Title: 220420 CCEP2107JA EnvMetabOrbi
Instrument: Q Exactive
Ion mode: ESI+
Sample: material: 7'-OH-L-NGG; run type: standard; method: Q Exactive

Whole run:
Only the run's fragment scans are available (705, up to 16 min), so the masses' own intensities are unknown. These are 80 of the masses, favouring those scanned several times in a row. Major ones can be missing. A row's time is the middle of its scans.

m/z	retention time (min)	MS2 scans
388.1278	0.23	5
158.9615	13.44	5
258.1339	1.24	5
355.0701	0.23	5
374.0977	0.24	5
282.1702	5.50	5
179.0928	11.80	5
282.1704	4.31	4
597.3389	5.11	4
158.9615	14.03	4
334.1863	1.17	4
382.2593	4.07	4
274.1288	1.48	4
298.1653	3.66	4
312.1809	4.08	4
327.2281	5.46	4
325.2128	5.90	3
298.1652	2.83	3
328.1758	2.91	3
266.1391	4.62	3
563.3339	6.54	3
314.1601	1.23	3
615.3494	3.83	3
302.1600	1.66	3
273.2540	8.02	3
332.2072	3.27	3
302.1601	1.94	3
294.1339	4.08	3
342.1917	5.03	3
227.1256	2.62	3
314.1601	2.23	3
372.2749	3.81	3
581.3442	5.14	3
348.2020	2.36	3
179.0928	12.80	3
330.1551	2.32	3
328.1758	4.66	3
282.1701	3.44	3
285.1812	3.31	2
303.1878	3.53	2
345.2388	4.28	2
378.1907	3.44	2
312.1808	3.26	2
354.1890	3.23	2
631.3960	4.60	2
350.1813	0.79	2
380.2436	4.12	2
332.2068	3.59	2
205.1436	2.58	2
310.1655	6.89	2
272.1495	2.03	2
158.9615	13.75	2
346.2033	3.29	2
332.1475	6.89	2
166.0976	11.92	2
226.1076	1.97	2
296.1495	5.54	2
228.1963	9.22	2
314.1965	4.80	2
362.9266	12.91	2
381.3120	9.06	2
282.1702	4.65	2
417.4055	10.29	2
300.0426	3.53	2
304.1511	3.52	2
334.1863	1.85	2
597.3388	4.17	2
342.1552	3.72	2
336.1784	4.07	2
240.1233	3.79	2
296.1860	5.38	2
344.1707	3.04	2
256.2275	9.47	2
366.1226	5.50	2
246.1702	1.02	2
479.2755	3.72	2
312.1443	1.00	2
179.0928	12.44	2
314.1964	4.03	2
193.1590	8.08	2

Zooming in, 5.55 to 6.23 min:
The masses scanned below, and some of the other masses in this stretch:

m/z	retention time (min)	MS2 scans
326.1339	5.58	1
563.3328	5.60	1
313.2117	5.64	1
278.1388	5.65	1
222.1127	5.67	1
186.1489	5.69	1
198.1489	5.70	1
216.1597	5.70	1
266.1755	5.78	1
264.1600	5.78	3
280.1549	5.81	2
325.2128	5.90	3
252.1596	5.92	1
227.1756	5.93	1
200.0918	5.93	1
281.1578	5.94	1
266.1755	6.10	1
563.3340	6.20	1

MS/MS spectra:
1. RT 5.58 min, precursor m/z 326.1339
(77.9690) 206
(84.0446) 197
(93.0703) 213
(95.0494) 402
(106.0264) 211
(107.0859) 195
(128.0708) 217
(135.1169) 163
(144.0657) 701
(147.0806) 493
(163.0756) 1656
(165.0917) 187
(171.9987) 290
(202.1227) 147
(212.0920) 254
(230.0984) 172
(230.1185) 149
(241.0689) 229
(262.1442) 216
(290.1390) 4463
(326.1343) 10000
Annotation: Small ions: 144.0657 C6H10NO3+, 95.0494 C6H7O+.

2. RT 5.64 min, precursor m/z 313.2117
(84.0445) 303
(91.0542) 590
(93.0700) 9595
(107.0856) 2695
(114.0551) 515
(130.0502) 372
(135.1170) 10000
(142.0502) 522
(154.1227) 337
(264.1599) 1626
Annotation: Candidate ion formulas, none certain: C16H29N2O4+ 0.58. The first would be C16H28N2O4 as [M+H]+. Assuming C16H29N2O4+: fragments: 264.1599 C15H22NO3+, 142.0502 C6H8NO3+, 135.1170 C10H15+, 114.0551 C5H8NO2+, 107.0856 C8H11+, 93.0700 C7H9+, 91.0542 C7H7+.

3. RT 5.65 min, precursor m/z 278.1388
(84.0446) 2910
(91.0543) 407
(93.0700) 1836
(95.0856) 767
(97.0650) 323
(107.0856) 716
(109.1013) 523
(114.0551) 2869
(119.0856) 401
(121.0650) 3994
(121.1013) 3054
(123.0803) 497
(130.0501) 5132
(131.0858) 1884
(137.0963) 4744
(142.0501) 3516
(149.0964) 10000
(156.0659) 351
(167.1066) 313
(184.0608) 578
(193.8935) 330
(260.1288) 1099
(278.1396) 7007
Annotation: Ion formula C15H20NO4+; adduct and structure open. Confidence 1.00.
Peak formulas, by exact mass:
84.0446 C4H6NO+
91.0543 C7H7+
93.0700 C7H9+
95.0856 C7H11+
107.0856 C8H11+
109.1013 C8H13+
114.0551 C5H8NO2+
119.0856 C9H11+
121.0650 C8H9O+
121.1013 C9H13+
123.0803 C8H11O+
131.0858 C10H11+
137.0963 C9H13O+
142.0501 C6H8NO3+
149.0964 C10H13O+
184.0608 C8H10NO4+ (C7H10 lost)
260.1288 C15H18NO3+ (H2O lost)
278.1396 C15H20NO4+ (precursor)

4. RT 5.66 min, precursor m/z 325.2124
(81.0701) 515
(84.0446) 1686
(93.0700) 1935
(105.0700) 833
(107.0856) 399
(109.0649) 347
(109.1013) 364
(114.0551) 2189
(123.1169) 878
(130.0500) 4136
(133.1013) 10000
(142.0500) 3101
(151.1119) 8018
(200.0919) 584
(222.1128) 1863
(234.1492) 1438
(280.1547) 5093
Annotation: Mass differences fit C2H7N to 280.1547, C3H9NO2 to 234.1492. Candidate ion formulas, none certain: C17H29N2O4+ 0.82. Assuming C17H29N2O4+: assigned ions: 280.1547 C15H22NO4+, 234.1492 C14H20NO2+, 222.1128 C12H16NO3+, 200.0919 C9H14NO4+, 151.1119 C10H15O+, 142.0500 C6H8NO3+, 133.1013 C10H13+, 123.1169 C9H15+, 114.0551 C5H8NO2+, 105.0700 C8H9+, 93.0700 C7H9+, 84.0446 C4H6NO+, 81.0701 C6H9+.

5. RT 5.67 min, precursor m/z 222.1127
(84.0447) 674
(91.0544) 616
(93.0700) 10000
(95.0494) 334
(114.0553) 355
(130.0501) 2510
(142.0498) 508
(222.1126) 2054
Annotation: Ion formula C12H16NO3+; adduct and structure open. Confidence 1.00. Class: Carboxylic acids and derivatives.
Peak formulas, by exact mass:
84.0447 C4H6NO+
91.0544 C7H7+
93.0700 C7H9+
142.0498 C6H8NO3+ (C6H8 lost)
222.1126 C12H16NO3+ (precursor)

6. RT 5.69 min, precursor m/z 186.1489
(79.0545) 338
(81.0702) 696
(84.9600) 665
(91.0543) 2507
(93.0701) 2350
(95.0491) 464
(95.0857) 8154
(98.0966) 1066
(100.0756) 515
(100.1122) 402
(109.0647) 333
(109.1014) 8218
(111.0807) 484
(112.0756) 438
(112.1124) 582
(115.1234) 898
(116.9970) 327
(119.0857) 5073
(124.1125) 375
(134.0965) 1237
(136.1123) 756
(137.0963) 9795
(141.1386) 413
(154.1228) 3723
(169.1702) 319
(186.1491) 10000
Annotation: Ion formula C10H20NO2+; adduct and structure open. Confidence 1.00.
Peak formulas, by exact mass:
81.0702 C6H9+
91.0543 C7H7+
93.0701 C7H9+
95.0491 C6H7O+
95.0857 C7H11+ (C3H9NO2 lost)
98.0966 C6H12N+ (C4H8O2 lost)
100.0756 C5H10NO+ (C5H10O lost)
100.1122 C6H14N+ (C4H6O2 lost)
109.1014 C8H13+ (C2H7NO2 lost)
111.0807 C7H11O+ (C3H9NO lost)
112.0756 C6H10NO+ (C4H10O lost)
112.1124 C7H14N+ (C3H6O2 lost)
119.0857 C9H11+
134.0965 C9H12N+
136.1123 C9H14N+
137.0963 C9H13O+
154.1228 C9H16NO+ (CH4O lost)
186.1491 C10H20NO2+ (precursor)

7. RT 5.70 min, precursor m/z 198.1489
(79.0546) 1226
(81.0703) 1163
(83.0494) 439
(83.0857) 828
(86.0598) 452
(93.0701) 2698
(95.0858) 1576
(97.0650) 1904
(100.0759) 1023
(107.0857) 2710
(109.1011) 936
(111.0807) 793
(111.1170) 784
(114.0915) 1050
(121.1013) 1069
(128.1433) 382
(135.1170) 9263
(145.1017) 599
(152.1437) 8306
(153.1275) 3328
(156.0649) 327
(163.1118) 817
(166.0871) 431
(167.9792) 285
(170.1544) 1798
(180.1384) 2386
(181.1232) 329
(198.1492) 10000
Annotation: Ion formula C11H20NO2+; adduct and structure open. Confidence 1.00.
Peak formulas, by exact mass:
79.0546 C6H7+
81.0703 C6H9+
83.0494 C5H7O+
83.0857 C6H11+
86.0598 C4H8NO+
93.0701 C7H9+
95.0858 C7H11+
97.0650 C6H9O+
100.0759 C5H10NO+ (C6H10O lost)
107.0857 C8H11+ (C3H9NO2 lost)
109.1011 C8H13+ (C3H7NO2 lost)
111.0807 C7H11O+ (C4H9NO lost)
111.1170 C8H15+ (C3H5NO2 lost)
114.0915 C6H12NO+ (C5H8O lost)
121.1013 C9H13+ (C2H7NO2 lost)
128.1433 C8H18N+ (C3H2O2 lost)
135.1170 C10H15+ (CH5NO2 lost)
145.1017 C11H13+ (2 H2O + NH3 lost)
152.1437 C10H18N+ (CH2O2 lost)
153.1275 C10H17O+ (CH3NO lost)
163.1118 C11H15O+ (H2O + NH3 lost)
170.1544 C10H20NO+ (CO lost)
180.1384 C11H18NO+ (H2O lost)
198.1492 C11H20NO2+ (precursor)

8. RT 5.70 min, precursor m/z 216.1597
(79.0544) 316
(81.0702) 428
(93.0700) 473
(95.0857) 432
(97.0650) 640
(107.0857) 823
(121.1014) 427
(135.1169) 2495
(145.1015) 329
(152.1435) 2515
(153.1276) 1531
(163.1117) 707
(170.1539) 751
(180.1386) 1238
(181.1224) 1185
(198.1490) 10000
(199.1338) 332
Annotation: Level 3: related to the [M+H]+ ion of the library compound, CCCC(C)CC(CN)CC(=O)O, with +CO (+27.9949 Da). Ion C11H22NO3+, neutral C11H21NO3. The formula is firmer than the structure.
Peak formulas, by exact mass:
79.0544 C6H7+
81.0702 C6H9+
93.0700 C7H9+
95.0857 C7H11+
97.0650 C6H9O+
107.0857 C8H11+
135.1169 C10H15+
152.1435 C10H18N+ (CH2O2 + H2O lost)
153.1276 C10H17O+ (CH5NO2 lost)
163.1117 C11H15O+ (2 H2O + NH3 lost)
170.1539 C10H20NO+ (CH2O2 lost)
180.1386 C11H18NO+ (2 H2O lost)
181.1224 C11H17O2+ (H2O + NH3 lost)
198.1490 C11H20NO2+ (H2O lost)
199.1338 C11H19O3+ (NH3 lost)

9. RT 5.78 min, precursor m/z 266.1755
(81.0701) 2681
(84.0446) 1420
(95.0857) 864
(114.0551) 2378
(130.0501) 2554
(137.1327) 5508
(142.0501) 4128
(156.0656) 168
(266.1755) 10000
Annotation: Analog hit: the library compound | CC(C)=CCCC(C)=CCN1CCCC1C(=O)O | [M+H]+ | delta +13.9793 | +O -H2. Likely C15H23NO3, observed as [M+H]+. The link is tentative.
Peak formulas, by exact mass:
81.0701 C6H9+
84.0446 C4H6NO+
95.0857 C7H11+
114.0551 C5H8NO2+
137.1327 C10H17+
142.0501 C6H8NO3+
266.1755 C15H24NO3+ (precursor)

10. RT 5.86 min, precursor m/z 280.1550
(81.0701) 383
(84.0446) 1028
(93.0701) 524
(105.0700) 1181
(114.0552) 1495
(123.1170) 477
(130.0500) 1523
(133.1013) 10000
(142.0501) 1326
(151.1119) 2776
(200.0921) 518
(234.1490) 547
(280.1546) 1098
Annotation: Ion formula C15H22NO4+; adduct and structure open. Confidence 1.00.
Peak formulas, by exact mass:
84.0446 C4H6NO+
93.0701 C7H9+
105.0700 C8H9+
114.0552 C5H8NO2+
123.1170 C9H15+
133.1013 C10H13+
142.0501 C6H8NO3+
151.1119 C10H15O+
200.0921 C9H14NO4+ (C6H8 lost)
234.1490 C14H20NO2+ (CH2O2 lost)
280.1546 C15H22NO4+ (precursor)

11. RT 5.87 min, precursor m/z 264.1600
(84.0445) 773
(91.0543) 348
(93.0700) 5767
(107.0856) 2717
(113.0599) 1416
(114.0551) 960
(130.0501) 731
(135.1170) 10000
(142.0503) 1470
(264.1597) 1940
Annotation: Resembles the [M+H]+ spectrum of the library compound (CC1=C(CN2CCCC2C(=O)O)C(C)(C)CC=C1, m/z 250.1802); the precursor differs by +O -H2. Likely C15H21NO3, observed as [M+H]+. The link is tentative.
Peak formulas, by exact mass:
84.0445 C4H6NO+
93.0700 C7H9+
107.0856 C8H11+
114.0551 C5H8NO2+
135.1170 C10H15+
142.0503 C6H8NO3+
264.1597 C15H22NO3+ (precursor)

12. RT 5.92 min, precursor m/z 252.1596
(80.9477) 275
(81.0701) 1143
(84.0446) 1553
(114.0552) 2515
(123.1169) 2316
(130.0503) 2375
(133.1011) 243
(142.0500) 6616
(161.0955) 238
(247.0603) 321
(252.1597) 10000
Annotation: Best ion formula, uncertain: C14H22NO3+. Confidence 0.83. Class: Carboxylic acids and derivatives.
Peak formulas, by exact mass:
81.0701 C6H9+
84.0446 C4H6NO+
114.0552 C5H8NO2+
123.1169 C9H15+
142.0500 C6H8NO3+
252.1597 C14H22NO3+ (precursor)

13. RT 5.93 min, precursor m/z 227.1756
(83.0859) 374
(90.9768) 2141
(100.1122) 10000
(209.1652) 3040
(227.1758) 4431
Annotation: Ion formula C12H23N2O2+; adduct and structure open. Confidence 1.00.
Peak formulas, by exact mass:
100.1122 C6H14N+
209.1652 C12H21N2O+ (H2O lost)
227.1758 C12H23N2O2+ (precursor)

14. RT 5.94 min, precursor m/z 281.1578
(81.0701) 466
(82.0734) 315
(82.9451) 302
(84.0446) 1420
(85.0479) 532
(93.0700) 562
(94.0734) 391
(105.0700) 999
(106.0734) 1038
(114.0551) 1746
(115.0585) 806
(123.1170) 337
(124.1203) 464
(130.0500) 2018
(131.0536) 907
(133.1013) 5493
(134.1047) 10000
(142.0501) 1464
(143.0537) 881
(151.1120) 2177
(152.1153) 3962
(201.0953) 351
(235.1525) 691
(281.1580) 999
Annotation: Mass differences fit C5H7NO3 to 152.1153. Small ions: 151.1120 C10H15O+, 142.0501 C6H8NO3+, 133.1013 C10H13+, 114.0551 C5H8NO2+, 105.0700 C8H9+, 93.0700 C7H9+, 84.0446 C4H6NO+.

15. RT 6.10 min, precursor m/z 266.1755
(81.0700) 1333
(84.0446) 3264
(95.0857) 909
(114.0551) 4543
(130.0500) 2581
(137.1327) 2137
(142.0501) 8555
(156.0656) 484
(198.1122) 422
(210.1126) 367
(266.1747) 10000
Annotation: Ion formula C15H24NO3+; adduct and structure open. Confidence 1.00.
Peak formulas, by exact mass:
81.0700 C6H9+
84.0446 C4H6NO+
95.0857 C7H11+
114.0551 C5H8NO2+
137.1327 C10H17+
142.0501 C6H8NO3+
156.0656 C7H10NO3+
198.1122 C10H16NO3+ (C5H8 lost)
210.1126 C11H16NO3+ (C4H8 lost)
266.1747 C15H24NO3+ (precursor)

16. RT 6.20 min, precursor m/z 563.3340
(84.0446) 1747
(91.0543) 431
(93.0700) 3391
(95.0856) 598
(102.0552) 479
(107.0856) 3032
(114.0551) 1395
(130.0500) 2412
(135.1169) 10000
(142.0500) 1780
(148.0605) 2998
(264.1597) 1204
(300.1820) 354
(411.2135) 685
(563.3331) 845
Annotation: Best ion formula, uncertain: C31H43N6O4+. Confidence 0.51.
Peak formulas, by exact mass:
84.0446 C4H6NO+
91.0543 C7H7+
93.0700 C7H9+
95.0856 C7H11+
102.0552 C4H8NO2+
107.0856 C8H11+
114.0551 C5H8NO2+
135.1169 C10H15+
142.0500 C6H8NO3+
148.0605 C5H10NO4+
264.1597 C15H22NO3+
411.2135 C21H27N6O3+
563.3331 C31H43N6O4+ (precursor)

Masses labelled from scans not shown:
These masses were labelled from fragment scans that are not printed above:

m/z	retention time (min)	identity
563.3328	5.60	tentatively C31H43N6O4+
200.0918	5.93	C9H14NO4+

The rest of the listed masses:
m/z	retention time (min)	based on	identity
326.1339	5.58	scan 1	not assigned
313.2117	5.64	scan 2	not assigned
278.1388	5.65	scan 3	C15H20NO4+
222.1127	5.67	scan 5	C12H16NO3+
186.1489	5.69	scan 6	C10H20NO2+
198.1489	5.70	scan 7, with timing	probably [M+H-H2O]+ of the molecule that gives 216.1597 (C11H21NO3)
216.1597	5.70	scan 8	probably C11H21NO3 [M+H]+
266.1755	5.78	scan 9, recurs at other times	probably C15H23NO3 [M+H]+ (perhaps background, or a peak's tail)
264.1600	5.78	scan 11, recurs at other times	probably C15H21NO3 [M+H]+ (perhaps background, or a peak's tail)
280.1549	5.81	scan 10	C15H22NO4+
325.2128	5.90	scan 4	not assigned
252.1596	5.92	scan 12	tentatively C14H22NO3+
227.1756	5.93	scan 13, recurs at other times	C12H23N2O2+ (perhaps background, or a peak's tail)
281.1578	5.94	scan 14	not assigned
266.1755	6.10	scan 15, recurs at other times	C15H24NO3+ (perhaps background, or a peak's tail)
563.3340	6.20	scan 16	tentatively C31H43N6O4+

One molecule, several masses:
- At 5.70 min, 2 masses probably come from one molecule, C11H21NO3: 216.1597 [M+H]+ and 198.1489 [M+H-H2O]+.